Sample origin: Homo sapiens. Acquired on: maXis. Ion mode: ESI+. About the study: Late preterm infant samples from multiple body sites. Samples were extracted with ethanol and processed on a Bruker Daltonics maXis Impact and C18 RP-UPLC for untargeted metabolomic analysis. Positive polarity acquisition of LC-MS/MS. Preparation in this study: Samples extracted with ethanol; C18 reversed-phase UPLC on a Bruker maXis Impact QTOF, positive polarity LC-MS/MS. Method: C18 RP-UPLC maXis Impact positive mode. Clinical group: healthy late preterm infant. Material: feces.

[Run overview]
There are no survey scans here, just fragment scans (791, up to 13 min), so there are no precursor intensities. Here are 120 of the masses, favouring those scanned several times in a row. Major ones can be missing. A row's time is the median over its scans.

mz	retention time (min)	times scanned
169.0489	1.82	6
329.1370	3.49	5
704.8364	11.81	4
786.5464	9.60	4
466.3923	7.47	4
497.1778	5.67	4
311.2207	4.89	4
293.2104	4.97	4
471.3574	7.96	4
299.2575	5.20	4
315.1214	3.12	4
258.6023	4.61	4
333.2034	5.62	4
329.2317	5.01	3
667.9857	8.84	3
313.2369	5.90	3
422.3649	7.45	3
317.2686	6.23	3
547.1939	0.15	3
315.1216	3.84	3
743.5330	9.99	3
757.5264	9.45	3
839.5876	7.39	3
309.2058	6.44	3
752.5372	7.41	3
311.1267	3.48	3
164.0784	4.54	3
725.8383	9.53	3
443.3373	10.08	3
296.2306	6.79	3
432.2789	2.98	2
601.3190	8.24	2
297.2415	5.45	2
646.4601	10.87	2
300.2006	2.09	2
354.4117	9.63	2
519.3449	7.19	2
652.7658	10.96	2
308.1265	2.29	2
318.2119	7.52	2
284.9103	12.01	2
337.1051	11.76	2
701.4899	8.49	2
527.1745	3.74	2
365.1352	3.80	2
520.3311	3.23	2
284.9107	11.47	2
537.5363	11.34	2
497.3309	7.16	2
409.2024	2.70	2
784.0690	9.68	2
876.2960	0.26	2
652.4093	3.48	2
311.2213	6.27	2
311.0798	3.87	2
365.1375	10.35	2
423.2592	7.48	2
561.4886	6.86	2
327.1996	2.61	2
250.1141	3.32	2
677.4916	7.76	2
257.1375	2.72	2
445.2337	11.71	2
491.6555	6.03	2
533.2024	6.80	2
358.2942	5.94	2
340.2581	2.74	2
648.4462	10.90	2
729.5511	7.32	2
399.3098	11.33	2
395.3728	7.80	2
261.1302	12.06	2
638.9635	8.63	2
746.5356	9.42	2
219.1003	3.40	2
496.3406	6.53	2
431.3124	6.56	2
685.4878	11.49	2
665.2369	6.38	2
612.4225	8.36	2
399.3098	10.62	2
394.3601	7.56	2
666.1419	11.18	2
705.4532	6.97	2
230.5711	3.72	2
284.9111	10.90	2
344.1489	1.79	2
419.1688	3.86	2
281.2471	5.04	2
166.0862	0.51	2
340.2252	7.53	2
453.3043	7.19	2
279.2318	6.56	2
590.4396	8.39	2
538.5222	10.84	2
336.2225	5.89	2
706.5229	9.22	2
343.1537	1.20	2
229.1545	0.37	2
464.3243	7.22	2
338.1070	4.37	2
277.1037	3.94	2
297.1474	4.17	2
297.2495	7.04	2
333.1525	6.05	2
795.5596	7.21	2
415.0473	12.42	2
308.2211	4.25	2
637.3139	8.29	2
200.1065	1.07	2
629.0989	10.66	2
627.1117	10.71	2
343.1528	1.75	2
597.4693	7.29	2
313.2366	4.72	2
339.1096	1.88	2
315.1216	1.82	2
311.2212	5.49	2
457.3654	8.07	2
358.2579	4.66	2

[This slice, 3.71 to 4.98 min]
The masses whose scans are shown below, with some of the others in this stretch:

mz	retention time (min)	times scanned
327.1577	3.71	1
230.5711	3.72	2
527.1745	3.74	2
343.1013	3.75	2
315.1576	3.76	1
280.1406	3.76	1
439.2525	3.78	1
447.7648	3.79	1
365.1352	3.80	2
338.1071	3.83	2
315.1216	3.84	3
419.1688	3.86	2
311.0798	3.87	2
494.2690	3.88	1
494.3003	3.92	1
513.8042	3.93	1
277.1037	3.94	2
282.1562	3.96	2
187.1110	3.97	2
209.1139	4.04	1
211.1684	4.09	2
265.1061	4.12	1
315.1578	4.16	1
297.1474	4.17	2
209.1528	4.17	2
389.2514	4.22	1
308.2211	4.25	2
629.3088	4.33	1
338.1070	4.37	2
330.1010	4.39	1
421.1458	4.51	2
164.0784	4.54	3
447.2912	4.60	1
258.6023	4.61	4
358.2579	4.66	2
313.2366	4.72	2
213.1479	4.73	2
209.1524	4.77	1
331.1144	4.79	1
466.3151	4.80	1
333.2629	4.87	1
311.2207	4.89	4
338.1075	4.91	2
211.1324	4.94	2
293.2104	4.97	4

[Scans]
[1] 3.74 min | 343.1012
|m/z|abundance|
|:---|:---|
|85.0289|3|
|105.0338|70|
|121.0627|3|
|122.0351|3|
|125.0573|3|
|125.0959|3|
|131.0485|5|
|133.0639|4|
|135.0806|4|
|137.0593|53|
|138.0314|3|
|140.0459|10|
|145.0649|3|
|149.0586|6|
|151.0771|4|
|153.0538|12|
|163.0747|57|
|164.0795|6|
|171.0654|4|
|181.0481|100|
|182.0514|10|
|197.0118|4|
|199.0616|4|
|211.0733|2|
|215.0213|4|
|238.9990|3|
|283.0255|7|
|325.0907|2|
Composition C15H19O9+; not identified further. (p = 1.00).
Assigned peaks: 105.0338 = C7H5O+; 131.0485 = C9H7O+; 133.0639 = C9H9O+; 137.0593 = C8H9O2+; 153.0538 = C8H9O3+; 163.0747 = C10H11O2+; 171.0654 = C8H11O4+

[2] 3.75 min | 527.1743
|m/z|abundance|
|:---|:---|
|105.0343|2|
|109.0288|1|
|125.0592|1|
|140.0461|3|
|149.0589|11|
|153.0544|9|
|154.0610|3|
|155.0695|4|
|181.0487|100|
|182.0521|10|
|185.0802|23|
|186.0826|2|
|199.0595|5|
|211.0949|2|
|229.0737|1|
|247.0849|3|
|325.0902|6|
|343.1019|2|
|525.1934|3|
[M+H]+ of C24H30O13; a weak lead is COc1cc(C(=O)OCC2OC(Oc3cc(OC)c(OC)c(OC)c3)C(O)C(O)C2O)cc(OC)c1O or something close to it. (p = 0.53). Likely class: Tannins.
Assigned peaks: 149.0589 = C9H9O2+; 153.0544 = C8H9O3+; 181.0487 = C9H9O4+; 185.0802 = C9H13O4+; 199.0595 = C9H11O5+; 325.0902 = C15H17O8+
Candidates for C24H30O13 [M+H]+, with the chance of each: COc1cc(C(=O)OCC2OC(Oc3cc(OC)c(OC)c(OC)c3)C(O)C(O)C2O)cc(OC)c1O, p=12%; COc1cc(OC)c(OC2OC(COC(=O)c3cc(OC)c(O)c(OC)c3)C(O)C(O)C2O)c(OC)c1 (in silico), p=4%; something else, p=84%

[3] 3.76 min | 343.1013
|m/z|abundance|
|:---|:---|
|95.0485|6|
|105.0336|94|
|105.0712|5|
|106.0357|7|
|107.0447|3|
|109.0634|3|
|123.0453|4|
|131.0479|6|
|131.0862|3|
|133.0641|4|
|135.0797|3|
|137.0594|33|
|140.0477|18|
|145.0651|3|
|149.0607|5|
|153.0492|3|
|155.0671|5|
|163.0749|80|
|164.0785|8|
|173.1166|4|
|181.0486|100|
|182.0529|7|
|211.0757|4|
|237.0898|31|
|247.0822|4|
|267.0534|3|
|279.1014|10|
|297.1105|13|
Composition C15H19O9+; not identified further. (p = 0.95).
Assigned peaks: 95.0485 = C6H7O+; 105.0336 = C7H5O+; 105.0712 = C8H9+; 137.0594 = C8H9O2+; 149.0607 = C9H9O2+; 163.0749 = C10H11O2+; 181.0486 = C9H9O4+

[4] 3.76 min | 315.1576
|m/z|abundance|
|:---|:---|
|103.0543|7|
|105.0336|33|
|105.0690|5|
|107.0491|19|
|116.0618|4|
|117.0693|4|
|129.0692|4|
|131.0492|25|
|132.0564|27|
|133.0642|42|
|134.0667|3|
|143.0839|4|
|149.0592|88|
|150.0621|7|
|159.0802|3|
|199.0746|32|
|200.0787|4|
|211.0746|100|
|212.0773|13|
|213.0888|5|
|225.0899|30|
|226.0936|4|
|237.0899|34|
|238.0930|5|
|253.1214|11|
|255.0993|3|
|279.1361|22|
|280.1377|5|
Likely formula C19H22O4 ([M+H]+, ion C19H23O4+). (p = 0.83).
Assigned peaks: 103.0543 = C8H7+; 105.0336 = C7H5O+; 105.0690 = C8H9+; 107.0491 = C7H7O+; 117.0693 = C9H9+; 129.0692 = C10H9+; 131.0492 = C9H7O+; 133.0642 = C9H9O+; 149.0592 = C9H9O2+; 199.0746 = C13H11O2+; 211.0746 = C14H11O2+; 225.0899 = C15H13O2+ (C4H10O2 lost); 237.0899 = C16H13O2+; 253.1214 = C17H17O2+ (C2H6O2 lost)
Candidates for C19H22O4 [M+H]+, with the chance of each: Oc1ccc2cc1Oc1ccc(cc1)CCC(O)CC(O)CC2, p=11%; something else, p=89%

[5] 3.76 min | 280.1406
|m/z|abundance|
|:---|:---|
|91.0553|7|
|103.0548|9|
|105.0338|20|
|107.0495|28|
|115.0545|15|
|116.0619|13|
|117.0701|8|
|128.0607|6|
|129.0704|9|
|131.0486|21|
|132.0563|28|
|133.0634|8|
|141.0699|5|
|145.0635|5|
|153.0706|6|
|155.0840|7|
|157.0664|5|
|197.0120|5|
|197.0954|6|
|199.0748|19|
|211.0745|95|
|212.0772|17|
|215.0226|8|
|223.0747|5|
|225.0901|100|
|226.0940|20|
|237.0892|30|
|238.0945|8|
Ion formula probably C19H19O2+. What was isolated is the M+1 isotope of that ion. (p = 0.70)

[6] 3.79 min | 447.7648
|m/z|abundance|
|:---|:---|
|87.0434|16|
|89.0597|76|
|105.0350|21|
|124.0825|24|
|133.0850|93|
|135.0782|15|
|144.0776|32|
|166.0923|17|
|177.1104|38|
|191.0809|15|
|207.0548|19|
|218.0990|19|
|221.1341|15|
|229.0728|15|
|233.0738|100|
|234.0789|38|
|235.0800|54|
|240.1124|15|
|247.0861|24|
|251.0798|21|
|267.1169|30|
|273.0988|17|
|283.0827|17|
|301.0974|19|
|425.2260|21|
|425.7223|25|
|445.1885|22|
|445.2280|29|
By mass alone: 89.0597 C4H9O2+, 87.0434 C4H7O2+. No formula scored well. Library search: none.

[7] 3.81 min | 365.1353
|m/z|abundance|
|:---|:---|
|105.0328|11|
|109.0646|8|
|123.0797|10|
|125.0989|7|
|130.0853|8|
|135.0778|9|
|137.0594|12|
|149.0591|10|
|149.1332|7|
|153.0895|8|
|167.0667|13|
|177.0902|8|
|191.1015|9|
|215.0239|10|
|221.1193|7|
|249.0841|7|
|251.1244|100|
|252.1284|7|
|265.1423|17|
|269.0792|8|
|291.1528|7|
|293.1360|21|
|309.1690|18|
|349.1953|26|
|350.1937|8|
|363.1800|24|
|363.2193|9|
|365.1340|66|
Ion formula probably C20H22NaO5+.

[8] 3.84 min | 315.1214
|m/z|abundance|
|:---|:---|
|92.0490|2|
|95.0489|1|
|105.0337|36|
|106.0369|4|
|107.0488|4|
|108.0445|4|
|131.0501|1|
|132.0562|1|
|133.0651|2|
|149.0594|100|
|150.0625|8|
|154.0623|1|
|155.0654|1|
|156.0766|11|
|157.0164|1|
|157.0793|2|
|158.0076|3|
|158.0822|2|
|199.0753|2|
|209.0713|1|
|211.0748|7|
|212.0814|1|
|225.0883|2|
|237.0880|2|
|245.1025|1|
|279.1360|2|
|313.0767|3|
Tentatively Diethylene glycol dibenzoate, O=C(OCCOCCOC(=O)c1ccccc1)c1ccccc1 (C18H18O5, [M+H]+). (p = 0.54).
Assigned peaks: 105.0337 = C7H5O+; 107.0488 = C7H7O+; 149.0594 = C9H9O2+; 211.0748 = C14H11O2+
Candidates for C18H18O5 [M+H]+, with the chance of each: Diethylene glycol dibenzoate, O=C(OCCOCCOC(=O)c1ccccc1)c1ccccc1, p=54%; something else, p=46%

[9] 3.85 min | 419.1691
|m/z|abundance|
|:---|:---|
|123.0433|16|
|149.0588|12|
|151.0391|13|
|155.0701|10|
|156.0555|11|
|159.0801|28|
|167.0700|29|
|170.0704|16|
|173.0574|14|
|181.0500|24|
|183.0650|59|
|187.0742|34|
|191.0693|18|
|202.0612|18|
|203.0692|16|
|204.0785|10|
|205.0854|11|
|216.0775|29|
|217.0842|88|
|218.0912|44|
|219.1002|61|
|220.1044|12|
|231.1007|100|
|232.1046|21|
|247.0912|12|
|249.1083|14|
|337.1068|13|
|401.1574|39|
Likely formula C22H26O8 ([M+H]+, ion C22H27O8+). (p = 0.91).
Assigned peaks: 123.0433 = C7H7O2+; 149.0588 = C9H9O2+; 151.0391 = C8H7O3+; 155.0701 = C8H11O3+; 159.0801 = C11H11O+; 167.0700 = C9H11O3+; 181.0500 = C9H9O4+; 183.0650 = C9H11O4+; 191.0693 = C11H11O3+; 203.0692 = C12H11O3+; 205.0854 = C12H13O3+; 231.1007 = C14H15O3+; 337.1068 = C20H17O5+; 401.1574 = C22H25O7+ (H2O lost)

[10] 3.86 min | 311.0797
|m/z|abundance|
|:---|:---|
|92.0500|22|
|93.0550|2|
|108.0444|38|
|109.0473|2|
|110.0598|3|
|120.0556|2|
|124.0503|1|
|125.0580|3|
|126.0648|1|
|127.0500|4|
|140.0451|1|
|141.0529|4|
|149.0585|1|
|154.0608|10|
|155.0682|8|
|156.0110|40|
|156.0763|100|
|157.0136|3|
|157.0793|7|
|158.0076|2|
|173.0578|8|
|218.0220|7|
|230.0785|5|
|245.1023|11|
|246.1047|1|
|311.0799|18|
Likely Sulfadimethoxine, COc1cc(NS(=O)(=O)c2ccc(N)cc2)nc(OC)n1 (C12H14N4O4S, [M+H]+). (p = 0.79). Likely class: Benzene and substituted derivatives.
Assigned peaks: 92.0500 = C6H6N+ from *c1ccc(N)cc1; 108.0444 = C6H6NO+; 154.0608 = C6H8N3O2+ from *Nc1cc(OC)nc(OC)n1; 156.0110 = C6H6NO2S+ from *S(=O)(=O)c1ccc(N)cc1; 156.0763 = C6H10N3O2+ from *Nc1cc(OC)nc(OC)n1; 218.0220 = C6H8N3O4S+ from *S(=O)(=O)Nc1cc(OC)nc(OC)n1; 245.1023 = C12H13N4O2+ (H2O2S lost); 311.0799 = C12H15N4O4S+ precursor
Candidates for C12H14N4O4S [M+H]+, with the chance of each: Sulfadimethoxine, COc1cc(NS(=O)(=O)c2ccc(N)cc2)nc(OC)n1, p=79%; sulphamoprine, COc1cc(OC)nc(NS(=O)(=O)c2ccc(N)cc2)n1, p=9%; Sulfadoxine, COc1ncnc(NS(=O)(=O)c2ccc(N)cc2)c1OC, p=5%; something else, p=7%

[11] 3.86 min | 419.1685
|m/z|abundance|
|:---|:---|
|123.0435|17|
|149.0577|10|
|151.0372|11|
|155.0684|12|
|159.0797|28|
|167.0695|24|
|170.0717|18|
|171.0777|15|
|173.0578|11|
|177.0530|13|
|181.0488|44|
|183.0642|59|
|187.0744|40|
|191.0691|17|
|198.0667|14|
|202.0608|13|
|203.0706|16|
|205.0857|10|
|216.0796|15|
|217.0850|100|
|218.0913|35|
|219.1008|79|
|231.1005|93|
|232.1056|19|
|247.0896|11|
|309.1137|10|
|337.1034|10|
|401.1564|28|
Likely formula C22H26O8 ([M+H]+, ion C22H27O8+). (p = 0.91).
Assigned peaks: 123.0435 = C7H7O2+; 159.0797 = C11H11O+; 167.0695 = C9H11O3+; 181.0488 = C9H9O4+; 183.0642 = C9H11O4+; 187.0744 = C12H11O2+; 203.0706 = C12H11O3+; 205.0857 = C12H13O3+; 217.0850 = C13H13O3+; 219.1008 = C13H15O3+; 231.1005 = C14H15O3+; 309.1137 = C19H17O4+

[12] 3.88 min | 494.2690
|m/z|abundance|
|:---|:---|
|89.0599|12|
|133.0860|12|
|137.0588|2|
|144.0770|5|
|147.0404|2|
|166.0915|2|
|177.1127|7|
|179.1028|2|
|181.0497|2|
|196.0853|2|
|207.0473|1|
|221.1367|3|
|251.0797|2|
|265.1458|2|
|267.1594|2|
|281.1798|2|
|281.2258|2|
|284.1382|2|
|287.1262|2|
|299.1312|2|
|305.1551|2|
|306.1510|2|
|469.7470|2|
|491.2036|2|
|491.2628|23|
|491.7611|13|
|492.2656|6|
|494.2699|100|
Ion formula probably C24H41NNaO8+. Another ion of the same compound would help confirm this.

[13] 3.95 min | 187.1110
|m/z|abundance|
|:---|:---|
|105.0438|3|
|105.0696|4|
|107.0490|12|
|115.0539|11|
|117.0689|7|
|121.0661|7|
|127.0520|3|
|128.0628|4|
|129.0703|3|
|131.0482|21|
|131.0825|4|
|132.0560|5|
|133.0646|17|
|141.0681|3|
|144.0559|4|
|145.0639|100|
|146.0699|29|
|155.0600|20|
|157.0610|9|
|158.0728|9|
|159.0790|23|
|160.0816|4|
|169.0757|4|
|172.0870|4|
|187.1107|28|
Composition C13H15O+; not identified further. (p = 0.99).
Assigned peaks: 105.0696 = C8H9+ (C5H6O lost); 107.0490 = C7H7O+ (C6H8 lost); 115.0539 = C9H7+ (C4H8O lost); 117.0689 = C9H9+ (C4H6O lost); 121.0661 = C8H9O+ (C5H6 lost); 131.0482 = C9H7O+ (C4H8 lost); 133.0646 = C9H9O+ (C4H6 lost); 145.0639 = C10H9O+ (C3H6 lost); 187.1107 = C13H15O+ precursor

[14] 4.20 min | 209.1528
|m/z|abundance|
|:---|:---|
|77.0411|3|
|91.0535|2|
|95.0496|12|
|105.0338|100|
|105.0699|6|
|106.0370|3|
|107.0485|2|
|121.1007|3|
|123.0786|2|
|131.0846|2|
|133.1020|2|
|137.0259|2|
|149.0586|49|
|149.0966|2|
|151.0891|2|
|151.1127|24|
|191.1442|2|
Composition C13H21O2+; not identified further. (p = 1.00).
Assigned peaks: 95.0496 = C6H7O+; 105.0338 = C7H5O+; 105.0699 = C8H9+; 151.1127 = C10H15O+ (C3H6O lost)

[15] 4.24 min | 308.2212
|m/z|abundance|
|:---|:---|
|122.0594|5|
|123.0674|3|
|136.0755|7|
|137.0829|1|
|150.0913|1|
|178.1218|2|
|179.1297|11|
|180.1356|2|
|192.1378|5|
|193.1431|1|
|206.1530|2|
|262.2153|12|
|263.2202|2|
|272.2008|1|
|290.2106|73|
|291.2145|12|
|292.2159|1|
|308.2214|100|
Likely formula C18H29NO3 ([M+H]+, ion C18H30NO3+). (p = 1.00). Likely class: Pyridines and derivatives.
Assigned peaks: 122.0594 = C7H8NO+; 136.0755 = C8H10NO+; 192.1378 = C12H18NO+; 262.2153 = C17H28NO+ (CH2O2 lost); 290.2106 = C18H28NO2+ (H2O lost); 308.2214 = C18H30NO3+ precursor

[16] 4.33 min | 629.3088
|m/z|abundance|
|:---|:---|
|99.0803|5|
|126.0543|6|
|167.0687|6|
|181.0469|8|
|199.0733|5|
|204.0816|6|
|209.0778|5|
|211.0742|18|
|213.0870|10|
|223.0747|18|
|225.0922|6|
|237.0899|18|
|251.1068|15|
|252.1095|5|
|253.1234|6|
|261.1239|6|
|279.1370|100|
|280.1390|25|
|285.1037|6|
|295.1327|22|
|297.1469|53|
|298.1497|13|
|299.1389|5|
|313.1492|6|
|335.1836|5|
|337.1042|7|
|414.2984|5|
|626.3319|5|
Composition C38H45O8+; not identified further. (p = 0.99).
Assigned peaks: 99.0803 = C6H11O+; 211.0742 = C14H11O2+; 223.0747 = C15H11O2+; 225.0922 = C15H13O2+; 237.0899 = C16H13O2+; 251.1068 = C17H15O2+; 253.1234 = C17H17O2+; 279.1370 = C19H19O2+; 295.1327 = C19H19O3+; 297.1469 = C19H21O3+; 335.1836 = C19H27O5+

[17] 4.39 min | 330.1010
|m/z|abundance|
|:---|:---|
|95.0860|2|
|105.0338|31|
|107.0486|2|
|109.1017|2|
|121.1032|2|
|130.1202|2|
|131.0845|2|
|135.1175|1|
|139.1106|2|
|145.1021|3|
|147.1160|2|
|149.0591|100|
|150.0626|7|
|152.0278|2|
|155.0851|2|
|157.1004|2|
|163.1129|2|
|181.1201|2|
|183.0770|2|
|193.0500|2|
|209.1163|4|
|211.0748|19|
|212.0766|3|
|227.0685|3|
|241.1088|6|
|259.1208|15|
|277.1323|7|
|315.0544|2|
No formula scored well. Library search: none.

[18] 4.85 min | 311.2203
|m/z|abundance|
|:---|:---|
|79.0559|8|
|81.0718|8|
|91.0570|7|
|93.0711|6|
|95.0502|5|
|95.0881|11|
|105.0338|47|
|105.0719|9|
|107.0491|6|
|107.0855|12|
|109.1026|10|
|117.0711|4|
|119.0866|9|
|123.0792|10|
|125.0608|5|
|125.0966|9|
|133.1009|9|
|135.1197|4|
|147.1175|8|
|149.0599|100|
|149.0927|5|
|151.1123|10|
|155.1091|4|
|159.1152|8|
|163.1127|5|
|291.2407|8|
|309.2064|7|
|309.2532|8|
Composition C18H31O4+; not identified further. (p = 0.99).
Assigned peaks: 93.0711 = C7H9+; 95.0502 = C6H7O+; 105.0338 = C7H5O+; 107.0491 = C7H7O+; 107.0855 = C8H11+; 109.1026 = C8H13+; 117.0711 = C9H9+; 119.0866 = C9H11+; 125.0608 = C7H9O2+; 125.0966 = C8H13O+; 133.1009 = C10H13+; 147.1175 = C11H15+; 149.0599 = C9H9O2+; 151.1123 = C10H15O+; 163.1127 = C11H15O+

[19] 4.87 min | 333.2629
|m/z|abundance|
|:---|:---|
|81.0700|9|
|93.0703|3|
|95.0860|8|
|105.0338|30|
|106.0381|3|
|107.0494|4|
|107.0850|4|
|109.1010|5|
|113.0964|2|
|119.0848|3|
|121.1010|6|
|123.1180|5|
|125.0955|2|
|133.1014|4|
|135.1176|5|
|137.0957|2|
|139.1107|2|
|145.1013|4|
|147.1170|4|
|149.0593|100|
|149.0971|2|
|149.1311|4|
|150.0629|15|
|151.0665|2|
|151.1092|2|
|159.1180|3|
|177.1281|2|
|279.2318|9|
Likely formula C18H36O5 ([M+H]+, ion C18H37O5+).

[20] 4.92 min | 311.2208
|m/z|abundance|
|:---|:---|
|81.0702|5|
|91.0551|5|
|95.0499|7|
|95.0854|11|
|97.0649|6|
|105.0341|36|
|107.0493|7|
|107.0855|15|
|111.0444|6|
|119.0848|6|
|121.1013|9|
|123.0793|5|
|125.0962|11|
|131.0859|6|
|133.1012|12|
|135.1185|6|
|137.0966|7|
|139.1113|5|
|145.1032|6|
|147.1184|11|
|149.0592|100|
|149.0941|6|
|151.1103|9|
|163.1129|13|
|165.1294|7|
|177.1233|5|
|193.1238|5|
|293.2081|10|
Composition C18H31O4+; not identified further. (p = 0.99).
Assigned peaks: 81.0702 = C6H9+; 91.0551 = C7H7+; 95.0499 = C6H7O+; 95.0854 = C7H11+; 97.0649 = C6H9O+; 105.0341 = C7H5O+; 107.0493 = C7H7O+; 107.0855 = C8H11+; 111.0444 = C6H7O2+; 119.0848 = C9H11+; 121.1013 = C9H13+; 125.0962 = C8H13O+; 131.0859 = C10H11+; 133.1012 = C10H13+; 137.0966 = C9H13O+; 139.1113 = C9H15O+; 147.1184 = C11H15+; 149.0592 = C9H9O2+; 163.1129 = C11H15O+; 193.1238 = C12H17O2+

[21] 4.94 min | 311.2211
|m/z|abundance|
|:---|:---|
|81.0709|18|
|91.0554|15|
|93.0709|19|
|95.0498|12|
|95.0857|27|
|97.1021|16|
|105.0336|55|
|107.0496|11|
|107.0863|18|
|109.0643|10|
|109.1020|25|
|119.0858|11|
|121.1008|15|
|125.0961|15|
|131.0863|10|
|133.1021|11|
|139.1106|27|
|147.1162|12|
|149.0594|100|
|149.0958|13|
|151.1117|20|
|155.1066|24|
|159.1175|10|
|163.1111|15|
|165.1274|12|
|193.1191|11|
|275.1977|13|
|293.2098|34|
Composition C18H31O4+; not identified further. (p = 0.99).
Assigned peaks: 81.0709 = C6H9+; 91.0554 = C7H7+; 93.0709 = C7H9+; 95.0498 = C6H7O+; 95.0857 = C7H11+; 97.1021 = C7H13+; 105.0336 = C7H5O+; 107.0496 = C7H7O+; 107.0863 = C8H11+; 109.0643 = C7H9O+; 109.1020 = C8H13+; 119.0858 = C9H11+; 121.1008 = C9H13+; 125.0961 = C8H13O+; 131.0863 = C10H11+; 133.1021 = C10H13+; 147.1162 = C11H15+; 149.0594 = C9H9O2+; 149.0958 = C10H13O+; 151.1117 = C10H15O+; 155.1066 = C9H15O2+; 159.1175 = C12H15+; 163.1111 = C11H15O+; 165.1274 = C11H17O+; 293.2098 = C18H29O3+ (H2O lost)

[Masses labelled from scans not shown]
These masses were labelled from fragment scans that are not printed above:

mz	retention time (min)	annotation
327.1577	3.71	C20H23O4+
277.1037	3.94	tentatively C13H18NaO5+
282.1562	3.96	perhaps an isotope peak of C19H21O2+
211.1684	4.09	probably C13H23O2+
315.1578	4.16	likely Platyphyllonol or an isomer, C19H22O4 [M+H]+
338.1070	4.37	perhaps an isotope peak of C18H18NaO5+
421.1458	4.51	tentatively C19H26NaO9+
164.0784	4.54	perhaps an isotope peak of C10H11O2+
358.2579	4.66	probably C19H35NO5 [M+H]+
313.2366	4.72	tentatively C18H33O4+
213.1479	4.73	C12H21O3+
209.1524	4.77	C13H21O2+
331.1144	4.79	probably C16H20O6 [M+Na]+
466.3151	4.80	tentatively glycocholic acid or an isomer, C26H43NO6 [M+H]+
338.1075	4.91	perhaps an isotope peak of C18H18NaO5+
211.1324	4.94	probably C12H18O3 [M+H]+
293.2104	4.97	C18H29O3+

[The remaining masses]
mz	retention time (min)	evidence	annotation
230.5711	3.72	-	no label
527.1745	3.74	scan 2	tentatively COc1cc(C(=O)OCC2OC(Oc3cc(OC)c(OC)c(OC)c3)C(O)C(O)C2O)cc(OC)c1O or an isomer, C24H30O13 [M+H]+
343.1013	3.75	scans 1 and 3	C15H19O9+
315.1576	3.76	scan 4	probably C19H22O4 [M+H]+
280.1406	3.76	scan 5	perhaps an isotope peak of C19H19O2+
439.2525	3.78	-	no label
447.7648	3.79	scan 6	no label
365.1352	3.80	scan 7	tentatively C20H22NaO5+
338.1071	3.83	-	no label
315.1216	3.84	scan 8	tentatively Diethylene glycol dibenzoate, C18H18O5 [M+H]+, usually a lab contaminant
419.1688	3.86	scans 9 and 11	probably C22H26O8 [M+H]+
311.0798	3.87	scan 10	likely Sulfadimethoxine, C12H14N4O4S [M+H]+, often an added standard
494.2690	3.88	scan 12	tentatively C24H41NNaO8+
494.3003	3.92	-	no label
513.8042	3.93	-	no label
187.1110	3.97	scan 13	C13H15O+
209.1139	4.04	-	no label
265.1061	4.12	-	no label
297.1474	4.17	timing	probably [M+H-H2O]+ of the molecule that gives 315.1578 (likely Platyphyllonol or an isomer)
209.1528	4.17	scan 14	C13H21O2+
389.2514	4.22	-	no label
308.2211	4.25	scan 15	probably C18H29NO3 [M+H]+
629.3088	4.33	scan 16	C38H45O8+
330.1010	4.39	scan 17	no label
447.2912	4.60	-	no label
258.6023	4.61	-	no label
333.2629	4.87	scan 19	probably C18H36O5 [M+H]+
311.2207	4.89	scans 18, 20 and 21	C18H31O4+

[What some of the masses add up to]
- At 4.16 min, 2 masses probably come from one molecule, likely Platyphyllonol or an isomer (C19H22O4): 315.1578 [M+H]+ and 297.1474 [M+H-H2O]+.